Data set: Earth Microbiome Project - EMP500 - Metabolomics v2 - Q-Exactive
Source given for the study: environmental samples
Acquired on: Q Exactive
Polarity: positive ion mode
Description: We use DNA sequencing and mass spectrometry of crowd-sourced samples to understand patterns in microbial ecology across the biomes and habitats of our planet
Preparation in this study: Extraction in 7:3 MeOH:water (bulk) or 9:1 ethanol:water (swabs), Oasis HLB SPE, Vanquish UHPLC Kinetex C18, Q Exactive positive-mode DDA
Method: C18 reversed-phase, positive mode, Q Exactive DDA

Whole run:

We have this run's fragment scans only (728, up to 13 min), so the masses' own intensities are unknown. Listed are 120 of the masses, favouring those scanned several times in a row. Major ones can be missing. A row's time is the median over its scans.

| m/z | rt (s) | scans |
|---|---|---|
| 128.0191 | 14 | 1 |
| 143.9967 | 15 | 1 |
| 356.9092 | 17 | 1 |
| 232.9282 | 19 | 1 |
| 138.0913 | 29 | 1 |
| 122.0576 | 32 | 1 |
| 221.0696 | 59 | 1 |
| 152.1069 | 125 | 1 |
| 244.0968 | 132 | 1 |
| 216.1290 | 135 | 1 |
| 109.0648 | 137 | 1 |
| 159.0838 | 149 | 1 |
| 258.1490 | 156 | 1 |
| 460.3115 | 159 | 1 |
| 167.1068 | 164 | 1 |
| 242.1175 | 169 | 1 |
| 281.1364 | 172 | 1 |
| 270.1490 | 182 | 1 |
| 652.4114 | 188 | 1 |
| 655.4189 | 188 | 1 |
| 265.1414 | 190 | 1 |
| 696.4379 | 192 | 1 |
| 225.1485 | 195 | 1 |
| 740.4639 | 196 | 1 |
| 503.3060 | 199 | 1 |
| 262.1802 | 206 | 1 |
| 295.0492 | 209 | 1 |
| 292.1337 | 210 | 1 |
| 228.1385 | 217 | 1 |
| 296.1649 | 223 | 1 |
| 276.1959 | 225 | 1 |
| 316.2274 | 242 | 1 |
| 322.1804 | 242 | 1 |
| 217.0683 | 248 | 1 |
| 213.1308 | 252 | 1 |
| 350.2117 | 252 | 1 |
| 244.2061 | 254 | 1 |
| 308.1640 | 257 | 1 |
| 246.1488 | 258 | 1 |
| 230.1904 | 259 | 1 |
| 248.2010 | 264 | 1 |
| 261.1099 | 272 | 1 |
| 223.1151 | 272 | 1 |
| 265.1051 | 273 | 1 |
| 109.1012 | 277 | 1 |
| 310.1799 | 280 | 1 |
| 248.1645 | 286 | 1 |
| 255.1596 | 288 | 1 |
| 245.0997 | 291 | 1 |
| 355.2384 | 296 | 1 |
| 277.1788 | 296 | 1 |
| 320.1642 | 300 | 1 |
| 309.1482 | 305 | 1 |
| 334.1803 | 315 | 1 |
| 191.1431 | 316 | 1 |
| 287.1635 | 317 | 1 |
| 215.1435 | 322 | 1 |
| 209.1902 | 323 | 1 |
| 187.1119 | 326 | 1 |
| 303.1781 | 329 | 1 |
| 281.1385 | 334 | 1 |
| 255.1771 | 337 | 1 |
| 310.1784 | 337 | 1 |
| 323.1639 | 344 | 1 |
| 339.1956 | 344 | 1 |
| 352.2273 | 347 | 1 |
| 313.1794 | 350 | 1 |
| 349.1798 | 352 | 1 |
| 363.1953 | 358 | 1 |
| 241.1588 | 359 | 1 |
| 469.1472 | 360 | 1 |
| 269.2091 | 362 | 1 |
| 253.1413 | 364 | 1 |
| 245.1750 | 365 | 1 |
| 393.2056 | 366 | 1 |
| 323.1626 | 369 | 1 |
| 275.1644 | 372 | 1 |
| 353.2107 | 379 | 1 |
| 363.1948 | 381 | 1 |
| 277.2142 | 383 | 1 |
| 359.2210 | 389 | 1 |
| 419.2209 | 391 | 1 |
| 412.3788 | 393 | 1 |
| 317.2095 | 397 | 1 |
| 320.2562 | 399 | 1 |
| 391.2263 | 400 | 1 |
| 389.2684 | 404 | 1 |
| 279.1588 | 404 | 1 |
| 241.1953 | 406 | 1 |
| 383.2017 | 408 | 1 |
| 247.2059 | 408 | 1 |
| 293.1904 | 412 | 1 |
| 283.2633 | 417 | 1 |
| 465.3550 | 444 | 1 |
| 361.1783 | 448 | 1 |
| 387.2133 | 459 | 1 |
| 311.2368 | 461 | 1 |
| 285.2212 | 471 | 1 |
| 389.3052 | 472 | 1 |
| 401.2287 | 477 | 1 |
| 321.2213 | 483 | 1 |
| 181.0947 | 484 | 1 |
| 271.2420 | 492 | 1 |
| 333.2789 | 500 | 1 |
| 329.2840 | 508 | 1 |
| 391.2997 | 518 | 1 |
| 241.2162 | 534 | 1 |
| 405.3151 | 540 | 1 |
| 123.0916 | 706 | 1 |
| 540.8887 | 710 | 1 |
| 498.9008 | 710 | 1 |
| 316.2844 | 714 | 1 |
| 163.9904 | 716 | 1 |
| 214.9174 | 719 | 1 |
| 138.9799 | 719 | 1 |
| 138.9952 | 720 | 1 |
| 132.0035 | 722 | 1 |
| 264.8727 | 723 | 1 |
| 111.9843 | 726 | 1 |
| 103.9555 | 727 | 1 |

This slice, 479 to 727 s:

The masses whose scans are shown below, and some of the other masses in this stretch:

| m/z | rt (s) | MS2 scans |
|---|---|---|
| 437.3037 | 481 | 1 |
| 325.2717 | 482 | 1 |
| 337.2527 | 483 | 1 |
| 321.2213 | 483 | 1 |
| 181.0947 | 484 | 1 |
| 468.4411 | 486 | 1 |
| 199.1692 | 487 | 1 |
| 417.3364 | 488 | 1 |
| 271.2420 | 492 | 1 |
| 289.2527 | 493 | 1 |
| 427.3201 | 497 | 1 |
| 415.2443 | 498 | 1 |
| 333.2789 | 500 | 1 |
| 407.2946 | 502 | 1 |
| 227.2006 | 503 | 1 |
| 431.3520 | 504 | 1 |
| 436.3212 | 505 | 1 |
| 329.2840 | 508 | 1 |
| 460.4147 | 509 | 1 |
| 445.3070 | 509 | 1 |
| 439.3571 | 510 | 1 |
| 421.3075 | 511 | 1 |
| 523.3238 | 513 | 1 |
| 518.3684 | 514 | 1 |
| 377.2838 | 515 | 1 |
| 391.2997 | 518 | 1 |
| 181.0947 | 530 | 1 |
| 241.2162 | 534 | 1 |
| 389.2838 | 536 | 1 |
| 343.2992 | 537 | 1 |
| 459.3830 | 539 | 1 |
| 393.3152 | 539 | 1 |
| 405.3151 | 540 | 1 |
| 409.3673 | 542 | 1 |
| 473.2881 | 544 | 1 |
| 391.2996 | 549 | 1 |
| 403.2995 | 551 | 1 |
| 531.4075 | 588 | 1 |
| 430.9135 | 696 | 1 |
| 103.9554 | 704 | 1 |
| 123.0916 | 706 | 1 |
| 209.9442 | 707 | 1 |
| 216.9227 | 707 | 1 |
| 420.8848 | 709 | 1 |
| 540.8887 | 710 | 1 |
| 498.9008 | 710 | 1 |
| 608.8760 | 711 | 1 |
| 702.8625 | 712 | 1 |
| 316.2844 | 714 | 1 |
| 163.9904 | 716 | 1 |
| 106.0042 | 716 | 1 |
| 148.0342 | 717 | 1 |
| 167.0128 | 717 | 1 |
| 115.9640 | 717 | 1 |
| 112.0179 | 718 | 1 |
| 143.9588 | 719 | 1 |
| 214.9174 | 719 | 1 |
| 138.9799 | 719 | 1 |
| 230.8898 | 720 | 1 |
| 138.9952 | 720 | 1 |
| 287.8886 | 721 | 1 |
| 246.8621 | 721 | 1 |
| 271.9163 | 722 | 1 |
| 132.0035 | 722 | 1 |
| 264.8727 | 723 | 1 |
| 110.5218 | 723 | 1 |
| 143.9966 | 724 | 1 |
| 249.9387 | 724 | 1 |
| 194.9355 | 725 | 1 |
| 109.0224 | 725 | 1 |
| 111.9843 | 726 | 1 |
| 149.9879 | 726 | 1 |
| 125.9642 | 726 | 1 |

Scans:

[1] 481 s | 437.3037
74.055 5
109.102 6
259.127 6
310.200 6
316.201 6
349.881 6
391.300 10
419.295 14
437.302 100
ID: Tentative composition C27H42NaO3+. This ion alone may not settle the call.

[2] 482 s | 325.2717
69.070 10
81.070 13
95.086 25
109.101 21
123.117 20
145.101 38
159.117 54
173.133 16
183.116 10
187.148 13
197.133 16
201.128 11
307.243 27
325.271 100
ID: Low-mass fragments fit 123.117 C9H15+, 109.101 C8H13+, 95.086 C7H11+, 81.070 C6H9+, 69.070 C5H9+. No confident formula. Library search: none.

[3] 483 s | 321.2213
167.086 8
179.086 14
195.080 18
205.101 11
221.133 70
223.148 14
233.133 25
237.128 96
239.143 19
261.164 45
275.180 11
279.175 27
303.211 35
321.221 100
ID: Ion formula C23H29O+; adduct and structure open. (p = 0.98).
Peaks:
- 321.221: C23H29O+ (precursor)
- 303.211: C23H27+ loss of H2O
- 279.175: C20H23O+ loss of C3H6
- 275.180: C21H23+ loss of C2H6O
- 261.164: C20H21+ loss of C3H8O
- 239.143: C17H19O+ loss of C6H10
- 237.128: C17H17O+ loss of C6H12
- 233.133: C18H17+ loss of C5H12O
- 223.148: C17H19+ loss of C6H10O
- 221.133: C17H17+
- 205.101: C16H13+
- 195.080: C14H11O+
- 179.086: C14H11+
- 167.086: C13H11+

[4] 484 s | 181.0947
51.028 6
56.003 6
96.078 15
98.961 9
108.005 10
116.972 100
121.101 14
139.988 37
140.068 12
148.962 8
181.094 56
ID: Tentative composition C7H14N2NaO2+. Some main peaks are unassigned, so the spectrum may be mixed.

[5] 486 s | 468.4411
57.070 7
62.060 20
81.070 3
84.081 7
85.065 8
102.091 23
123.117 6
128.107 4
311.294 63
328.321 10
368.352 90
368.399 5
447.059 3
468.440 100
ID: Likely CCCCCCCCCCCCCCCCCC(=O)OCCN1C(C)(C)CC(O)CC1(C)C or a close isomer (C29H57NO3, [M+H]+). (p = 0.72). Class: Fatty Acyls.
Peaks:
- 468.440: C29H58NO3+ (precursor)
- 368.352: C23H46NO2+
- 328.321: C20H42NO2+
- 311.294: C20H39O2+
- 128.107: C7H14NO+
- 123.117: C9H15+
- 102.091: C5H12NO+
- 85.065: C5H9O+
- 84.081: C5H10N+
- 62.060: C2H8NO+
- 57.070: C4H9+

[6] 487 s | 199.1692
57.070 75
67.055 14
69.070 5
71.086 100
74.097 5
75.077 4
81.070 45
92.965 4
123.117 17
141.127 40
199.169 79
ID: Ion formula C12H23O2+; adduct and structure open. (p = 0.99).
Peaks:
- 199.169: C12H23O2+ (precursor)
- 141.127: C9H17O+ loss of C3H6O
- 123.117: C9H15+ loss of C3H8O2
- 81.070: C6H9+
- 71.086: C5H11+
- 69.070: C5H9+
- 67.055: C5H7+
- 57.070: C4H9+

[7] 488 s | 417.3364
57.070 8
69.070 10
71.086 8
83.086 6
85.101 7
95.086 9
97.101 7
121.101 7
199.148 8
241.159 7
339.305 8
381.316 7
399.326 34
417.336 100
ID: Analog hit: cholestan-6-oxo-3,5-diol (LMST01010126) | CC(C)CCCC(C)C1CCC2C3CC(=O)C4(O)CC(O)CCC4(C)C3CCC12C | [M+H-H2O]+ | delta +15.9949 | +O. Ion formula C27H45O3+. The formula is firmer than the structure.
Peaks:
- 417.336: C27H45O3+ (precursor)
- 399.326: C27H43O2+ loss of H2O
- 381.316: C27H41O+ loss of 2 H2O
- 199.148: C15H19+
- 121.101: C9H13+
- 97.101: C7H13+
- 95.086: C7H11+
- 83.086: C6H11+
- 71.086: C5H11+
- 69.070: C5H9+
- 57.070: C4H9+

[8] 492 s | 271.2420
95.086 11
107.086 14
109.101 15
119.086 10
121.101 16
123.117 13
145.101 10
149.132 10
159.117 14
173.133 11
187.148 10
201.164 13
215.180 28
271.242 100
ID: Ion formula C20H31+; adduct and structure open. (p = 1.00).
Peaks:
- 271.242: C20H31+ (precursor)
- 215.180: C16H23+ loss of C4H8
- 201.164: C15H21+ loss of C5H10
- 187.148: C14H19+ loss of C6H12
- 173.133: C13H17+ loss of C7H14
- 159.117: C12H15+
- 149.132: C11H17+
- 145.101: C11H13+
- 123.117: C9H15+
- 121.101: C9H13+
- 119.086: C9H11+
- 109.101: C8H13+
- 107.086: C8H11+
- 95.086: C7H11+

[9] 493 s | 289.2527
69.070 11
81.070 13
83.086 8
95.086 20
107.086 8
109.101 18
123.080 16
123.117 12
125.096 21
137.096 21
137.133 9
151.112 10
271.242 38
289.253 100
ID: Ion formula C20H33O+; adduct and structure open. (p = 1.00).
Peaks:
- 289.253: C20H33O+ (precursor)
- 271.242: C20H31+ loss of H2O
- 151.112: C10H15O+
- 137.133: C10H17+
- 137.096: C9H13O+
- 125.096: C8H13O+
- 123.117: C9H15+
- 123.080: C8H11O+
- 109.101: C8H13+
- 107.086: C8H11+
- 95.086: C7H11+
- 83.086: C6H11+
- 81.070: C6H9+
- 69.070: C5H9+

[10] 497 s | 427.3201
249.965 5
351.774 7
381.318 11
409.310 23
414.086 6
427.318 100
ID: Tentative composition C28H43O3+.

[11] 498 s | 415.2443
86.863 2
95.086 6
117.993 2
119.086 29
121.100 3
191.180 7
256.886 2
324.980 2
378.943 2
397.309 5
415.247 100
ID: Low-mass fragments fit 119.086 C9H11+, 95.086 C7H11+. Formula candidates: C20H35N2O7+, score 0.33. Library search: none.

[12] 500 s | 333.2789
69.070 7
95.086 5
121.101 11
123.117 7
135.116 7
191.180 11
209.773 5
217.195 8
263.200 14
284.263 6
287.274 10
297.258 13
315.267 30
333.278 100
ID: Ion formula C22H37O2+; adduct and structure open. (p = 0.99).
Peaks:
- 333.278: C22H37O2+ (precursor)
- 297.258: C22H33+ loss of 2 H2O
- 287.274: C21H35+ loss of CH2O2
- 263.200: C17H27O2+ loss of C5H10
- 217.195: C16H25+
- 191.180: C14H23+
- 135.116: C10H15+
- 123.117: C9H15+
- 121.101: C9H13+
- 95.086: C7H11+
- 69.070: C5H9+

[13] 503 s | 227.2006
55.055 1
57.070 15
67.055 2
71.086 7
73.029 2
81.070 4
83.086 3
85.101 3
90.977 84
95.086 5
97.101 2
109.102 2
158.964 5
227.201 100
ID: C14H27O2+; most likely C14H26O2 as [M+H]+. No structure assigned.

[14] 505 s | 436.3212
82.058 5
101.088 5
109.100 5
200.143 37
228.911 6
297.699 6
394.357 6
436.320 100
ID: Tentative composition C29H42NO2+. (p = 0.52).
Ranked candidates for C29H41NO2 [M+H]+:
- CCCCCCC(C)(C)c1cc(O)c2c(c1)OC(C)(C)C1CCC(c3ccccn3)CC21 11%
- other 89%
Peaks:
- 436.320: C29H42NO2+ (precursor)
- 200.143: C14H18N+
- 109.100: C8H13+

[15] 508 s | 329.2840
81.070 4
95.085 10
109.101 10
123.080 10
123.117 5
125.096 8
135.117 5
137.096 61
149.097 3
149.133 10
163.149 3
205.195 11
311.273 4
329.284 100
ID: Ion formula C23H37O+; adduct and structure open. (p = 0.99).
Peaks:
- 329.284: C23H37O+ (precursor)
- 311.273: C23H35+ loss of H2O
- 205.195: C15H25+
- 163.149: C12H19+
- 149.133: C11H17+
- 149.097: C10H13O+
- 137.096: C9H13O+
- 135.117: C10H15+
- 125.096: C8H13O+
- 123.117: C9H15+
- 123.080: C8H11O+
- 109.101: C8H13+
- 95.085: C7H11+
- 81.070: C6H9+

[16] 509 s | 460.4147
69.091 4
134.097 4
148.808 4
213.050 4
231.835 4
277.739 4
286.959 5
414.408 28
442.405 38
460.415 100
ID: Ion formula C30H54NO2+; adduct and structure open. (p = 0.99).
Ranked candidates for C30H53NO2 [M+H]+:
- CCCNCCCC(C)C1CCC2(C)C3CC=C4C(CCC(O)C4(C)C)C3(C)C(O)CC12C 11%
- other 89%
Peaks:
- 460.415: C30H54NO2+ (precursor)
- 442.405: C30H52NO+ loss of H2O
- 414.408: C29H52N+ loss of CH2O2
- 134.097: C9H12N+

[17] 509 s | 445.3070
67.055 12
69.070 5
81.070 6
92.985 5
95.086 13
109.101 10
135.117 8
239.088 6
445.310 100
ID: Tentative composition C29H42NaO2+. This ion alone may not settle the call. (p = 0.85).
Peaks:
- 445.310: C29H42NaO2+ (precursor)
- 135.117: C10H15+
- 109.101: C8H13+
- 95.086: C7H11+
- 81.070: C6H9+
- 69.070: C5H9+
- 67.055: C5H7+

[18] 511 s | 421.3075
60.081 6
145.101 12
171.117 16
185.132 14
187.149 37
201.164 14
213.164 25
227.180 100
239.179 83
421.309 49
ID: C27H42NaO2+; most likely C27H42O2 as [M+Na]+. No structure assigned. (p = 0.79). Class: Steroids and steroid derivatives. This ion alone may not settle the call.
Peaks:
- 421.309: C27H42NaO2+ (precursor)
- 239.179: C18H23+
- 227.180: C17H23+
- 213.164: C16H21+
- 201.164: C15H21+
- 187.149: C14H19+
- 185.132: C14H17+
- 171.117: C13H15+
- 145.101: C11H13+

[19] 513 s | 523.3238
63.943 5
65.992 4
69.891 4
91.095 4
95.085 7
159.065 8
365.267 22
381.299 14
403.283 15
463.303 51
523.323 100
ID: Tentatively 2,3-diacetyloxypropyl 12-acetyloxyoctadecanoate, CCCCCCC(CCCCCCCCCCC(=O)OCC(COC(C)=O)OC(C)=O)OC(C)=O or a related isomer (C27H48O8, [M+Na]+). (p = 0.51).
Ranked candidates for C27H48O8 [M+Na]+:
- 2,3-diacetyloxypropyl 12-acetyloxyoctadecanoate, CCCCCCC(CCCCCCCCCCC(=O)OCC(COC(C)=O)OC(C)=O)OC(C)=O 37%
- 1,3-diacetyloxypropan-2-yl 12-acetyloxyoctadecanoate, CCCCCCC(CCCCCCCCCCC(=O)OC(COC(C)=O)COC(C)=O)OC(C)=O 7%
- CCCCCCCC(CCCCCCCCCC(=O)OCC(COC(C)=O)OC(C)=O)OC(C)=O 6%
- 2,3-diacetyloxypropyl 3-acetyloxyoctadecanoate, CCCCCCCCCCCCCCCC(CC(=O)OCC(COC(C)=O)OC(C)=O)OC(C)=O 3%
- other 47%
Peaks:
- 523.323: C27H48NaO8+ (precursor)
- 463.303: C25H44NaO6+ loss of C2H4O2
- 403.283: C23H40NaO4+
- 365.267: C20H38NaO4+
- 159.065: C7H11O4+
- 95.085: C7H11+

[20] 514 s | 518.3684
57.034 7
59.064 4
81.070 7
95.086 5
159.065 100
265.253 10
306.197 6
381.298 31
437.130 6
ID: Elutes with scan 19, and the two masses fit one molecule, C27H48O8, as [M+Na]+ there and [M+NH4]+ here. That would make the ion C27H52NO8+.
Ranked candidates for C27H48O8 [M+NH4]+:
- 2,3-diacetyloxypropyl 12-acetyloxyoctadecanoate, CCCCCCC(CCCCCCCCCCC(=O)OCC(COC(C)=O)OC(C)=O)OC(C)=O 45%
- 1,3-diacetyloxypropan-2-yl 12-acetyloxyoctadecanoate, CCCCCCC(CCCCCCCCCCC(=O)OC(COC(C)=O)COC(C)=O)OC(C)=O 7%
- CCCCCCCC(CCCCCCCCCC(=O)OCC(COC(C)=O)OC(C)=O)OC(C)=O 6%
- 2,3-diacetyloxypropyl 9-acetyloxyoctadecanoate, CCCCCCCCCC(CCCCCCCC(=O)OCC(COC(C)=O)OC(C)=O)OC(C)=O 4%
- 1,3-diacetyloxypropan-2-yl 10-acetyloxyoctadecanoate, CCCCCCCCC(CCCCCCCCC(=O)OC(COC(C)=O)COC(C)=O)OC(C)=O 3%
- other 35%
Peaks:
- 265.253: C18H33O+
- 159.065: C7H11O4+
- 95.086: C7H11+
- 81.070: C6H9+
- 57.034: C3H5O+

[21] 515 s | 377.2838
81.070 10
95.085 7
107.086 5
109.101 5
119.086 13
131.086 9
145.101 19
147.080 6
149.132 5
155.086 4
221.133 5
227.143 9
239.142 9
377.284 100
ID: Ion formula C27H37O+; adduct and structure open. (p = 0.96). Class: Steroids and steroid derivatives.
Peaks:
- 377.284: C27H37O+ (precursor)
- 239.142: C17H19O+
- 227.143: C16H19O+
- 221.133: C17H17+
- 155.086: C12H11+
- 149.132: C11H17+
- 147.080: C10H11O+
- 145.101: C11H13+
- 131.086: C10H11+
- 119.086: C9H11+
- 109.101: C8H13+
- 107.086: C8H11+
- 95.085: C7H11+
- 81.070: C6H9+

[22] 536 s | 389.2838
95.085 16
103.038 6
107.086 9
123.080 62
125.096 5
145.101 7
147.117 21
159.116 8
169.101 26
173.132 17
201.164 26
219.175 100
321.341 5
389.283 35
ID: Tentative composition C28H37O+. (p = 0.69).
Peaks:
- 389.283: C28H37O+ (precursor)
- 219.175: C15H23O+
- 201.164: C15H21+
- 173.132: C13H17+
- 169.101: C13H13+
- 159.116: C12H15+
- 147.117: C11H15+
- 145.101: C11H13+
- 125.096: C8H13O+
- 123.080: C8H11O+
- 107.086: C8H11+
- 95.085: C7H11+

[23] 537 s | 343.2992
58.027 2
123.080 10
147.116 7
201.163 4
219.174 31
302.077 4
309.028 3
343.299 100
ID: Tentative composition C24H39O+. A better scan would help confirm this. (p = 0.80).
Peaks:
- 343.299: C24H39O+ (precursor)
- 219.174: C15H23O+
- 201.163: C15H21+
- 147.116: C11H15+
- 123.080: C8H11O+

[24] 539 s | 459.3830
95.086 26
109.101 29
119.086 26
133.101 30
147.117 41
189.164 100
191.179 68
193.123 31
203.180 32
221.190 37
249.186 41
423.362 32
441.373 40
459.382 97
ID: C30H51O3+; most likely C30H50O3 as [M+H]+. No structure assigned. (p = 0.85). Class: Prenol lipids.
Peaks:
- 459.382: C30H51O3+ (precursor)
- 441.373: C30H49O2+ loss of H2O
- 423.362: C30H47O+ loss of 2 H2O
- 249.186: C16H25O2+
- 221.190: C15H25O+
- 203.180: C15H23+
- 193.123: C12H17O2+
- 191.179: C14H23+
- 189.164: C14H21+
- 147.117: C11H15+
- 133.101: C10H13+
- 119.086: C9H11+
- 109.101: C8H13+
- 95.086: C7H11+

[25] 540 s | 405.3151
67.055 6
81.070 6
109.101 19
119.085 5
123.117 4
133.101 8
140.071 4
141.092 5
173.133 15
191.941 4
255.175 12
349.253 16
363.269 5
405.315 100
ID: Tentative composition C29H41O+. A better scan would help confirm this. (p = 0.75).
Peaks:
- 405.315: C29H41O+ (precursor)
- 363.269: C26H35O+ loss of C3H6
- 349.253: C25H33O+ loss of C4H8
- 255.175: C18H23O+
- 173.133: C13H17+
- 133.101: C10H13+
- 123.117: C9H15+
- 119.085: C9H11+
- 109.101: C8H13+
- 81.070: C6H9+
- 67.055: C5H7+

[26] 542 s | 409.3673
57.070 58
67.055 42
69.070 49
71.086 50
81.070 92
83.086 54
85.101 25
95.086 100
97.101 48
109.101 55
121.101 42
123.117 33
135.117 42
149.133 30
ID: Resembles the [M+H]+ spectrum of FA 22:1 (m/z 339.3258); the precursor differs by +C4H6O. Formula C26H48O3, [M+H]+.
Peaks:
- 149.133: C11H17+
- 135.117: C10H15+
- 123.117: C9H15+
- 121.101: C9H13+
- 109.101: C8H13+
- 97.101: C7H13+
- 95.086: C7H11+
- 85.101: C6H13+
- 83.086: C6H11+
- 81.070: C6H9+
- 71.086: C5H11+
- 69.070: C5H9+
- 67.055: C5H7+
- 57.070: C4H9+

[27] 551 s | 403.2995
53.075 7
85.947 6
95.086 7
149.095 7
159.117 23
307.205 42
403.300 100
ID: Formula candidates: C29H39O+, score 0.72. If C29H39O+: fragment formulas: 307.205 C22H27O+, 159.117 C12H15+, 95.086 C7H11+. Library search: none.

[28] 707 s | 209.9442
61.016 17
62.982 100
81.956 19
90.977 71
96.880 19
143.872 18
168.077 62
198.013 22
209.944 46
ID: Likely inorganic or metal-containing ion. (p = 0.65)

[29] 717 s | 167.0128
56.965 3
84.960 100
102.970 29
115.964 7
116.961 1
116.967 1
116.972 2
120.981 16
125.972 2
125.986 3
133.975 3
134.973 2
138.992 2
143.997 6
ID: Likely inorganic or metal-containing ion. (p = 0.80)

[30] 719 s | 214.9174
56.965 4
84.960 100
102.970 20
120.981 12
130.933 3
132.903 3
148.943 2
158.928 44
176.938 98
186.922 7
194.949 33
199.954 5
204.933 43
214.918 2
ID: Likely inorganic or metal-containing ion. (p = 0.80)

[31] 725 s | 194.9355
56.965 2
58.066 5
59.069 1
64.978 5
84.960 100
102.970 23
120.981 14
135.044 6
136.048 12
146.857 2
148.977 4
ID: Likely inorganic or metal-containing ion. (p = 0.80)

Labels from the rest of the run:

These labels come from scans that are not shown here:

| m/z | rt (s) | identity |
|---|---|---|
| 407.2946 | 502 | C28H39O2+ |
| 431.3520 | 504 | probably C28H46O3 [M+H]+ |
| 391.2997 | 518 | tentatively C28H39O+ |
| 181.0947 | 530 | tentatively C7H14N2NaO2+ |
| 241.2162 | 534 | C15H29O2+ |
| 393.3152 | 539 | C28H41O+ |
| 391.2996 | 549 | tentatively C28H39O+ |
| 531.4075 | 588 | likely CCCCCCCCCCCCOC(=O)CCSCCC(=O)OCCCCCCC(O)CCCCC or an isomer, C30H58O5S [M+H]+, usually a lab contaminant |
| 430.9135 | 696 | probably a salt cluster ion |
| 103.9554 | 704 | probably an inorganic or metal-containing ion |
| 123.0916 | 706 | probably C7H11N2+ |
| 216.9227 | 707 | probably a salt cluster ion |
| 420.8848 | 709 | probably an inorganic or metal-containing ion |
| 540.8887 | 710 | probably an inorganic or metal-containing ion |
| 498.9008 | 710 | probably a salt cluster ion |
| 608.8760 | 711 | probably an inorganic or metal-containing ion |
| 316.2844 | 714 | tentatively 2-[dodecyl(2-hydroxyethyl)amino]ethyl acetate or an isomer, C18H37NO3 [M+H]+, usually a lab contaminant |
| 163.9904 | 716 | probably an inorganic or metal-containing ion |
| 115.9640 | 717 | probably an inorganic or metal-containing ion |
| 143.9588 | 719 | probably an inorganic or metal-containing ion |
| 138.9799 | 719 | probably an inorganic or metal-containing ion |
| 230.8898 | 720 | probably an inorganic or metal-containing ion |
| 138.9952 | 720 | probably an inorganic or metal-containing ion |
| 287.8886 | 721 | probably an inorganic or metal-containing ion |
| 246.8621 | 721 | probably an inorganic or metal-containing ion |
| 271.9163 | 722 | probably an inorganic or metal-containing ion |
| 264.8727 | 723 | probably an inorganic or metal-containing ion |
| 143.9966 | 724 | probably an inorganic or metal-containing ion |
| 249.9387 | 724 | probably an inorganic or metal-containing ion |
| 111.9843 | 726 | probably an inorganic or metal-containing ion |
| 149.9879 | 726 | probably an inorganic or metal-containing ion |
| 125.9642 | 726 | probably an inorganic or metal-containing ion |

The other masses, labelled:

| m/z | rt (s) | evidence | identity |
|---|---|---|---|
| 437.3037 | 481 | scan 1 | tentatively C27H42NaO3+ |
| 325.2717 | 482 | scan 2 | unlabelled |
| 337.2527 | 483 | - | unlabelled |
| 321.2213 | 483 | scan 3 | C23H29O+ |
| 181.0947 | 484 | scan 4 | tentatively C7H14N2NaO2+ (the spectrum may be mixed) |
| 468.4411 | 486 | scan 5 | likely CCCCCCCCCCCCCCCCCC(=O)OCCN1C(C)(C)CC(O)CC1(C)C or an isomer, C29H57NO3 [M+H]+, usually a lab contaminant |
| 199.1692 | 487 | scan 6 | C12H23O2+ |
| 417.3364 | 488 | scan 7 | C27H45O3+ |
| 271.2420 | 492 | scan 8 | C20H31+ |
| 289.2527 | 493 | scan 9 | C20H33O+ |
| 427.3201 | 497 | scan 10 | tentatively C28H43O3+ |
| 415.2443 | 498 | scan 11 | unlabelled |
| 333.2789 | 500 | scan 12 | C22H37O2+ |
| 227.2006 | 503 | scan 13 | probably C14H26O2 [M+H]+ |
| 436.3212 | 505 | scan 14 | tentatively C29H42NO2+ |
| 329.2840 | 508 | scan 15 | C23H37O+ |
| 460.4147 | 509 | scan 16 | C30H54NO2+ |
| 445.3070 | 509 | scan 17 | tentatively C29H42NaO2+ |
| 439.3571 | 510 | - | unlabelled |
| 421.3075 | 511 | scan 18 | probably C27H42O2 [M+Na]+ |
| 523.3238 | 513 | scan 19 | tentatively 2,3-diacetyloxypropyl 12-acetyloxyoctadecanoate or an isomer, C27H48O8 [M+Na]+ |
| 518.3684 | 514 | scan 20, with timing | probably [M+NH4]+ of the molecule that gives 523.3238 (C27H48O8) |
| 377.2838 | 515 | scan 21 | C27H37O+ |
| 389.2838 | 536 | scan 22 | tentatively C28H37O+ |
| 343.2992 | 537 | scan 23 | tentatively C24H39O+ |
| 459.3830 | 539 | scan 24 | probably C30H50O3 [M+H]+ |
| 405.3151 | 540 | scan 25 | tentatively C29H41O+ |
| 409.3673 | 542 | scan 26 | probably C26H48O3 [M+H]+ |
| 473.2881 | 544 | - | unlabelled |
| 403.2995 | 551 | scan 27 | unlabelled |
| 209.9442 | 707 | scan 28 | probably an inorganic or metal-containing ion |
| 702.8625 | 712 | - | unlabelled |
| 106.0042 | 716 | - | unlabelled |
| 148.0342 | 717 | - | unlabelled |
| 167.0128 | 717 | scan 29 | probably an inorganic or metal-containing ion |
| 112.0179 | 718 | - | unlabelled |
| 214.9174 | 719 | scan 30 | probably an inorganic or metal-containing ion |
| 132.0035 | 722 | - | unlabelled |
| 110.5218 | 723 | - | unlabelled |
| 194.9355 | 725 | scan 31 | probably an inorganic or metal-containing ion |
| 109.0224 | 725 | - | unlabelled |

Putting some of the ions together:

- At 513 s, 2 masses probably come from one molecule, tentatively 2,3-diacetyloxypropyl 12-acetyloxyoctadecanoate or an isomer (C27H48O8): 523.3238 [M+Na]+ and 518.3684 [M+NH4]+.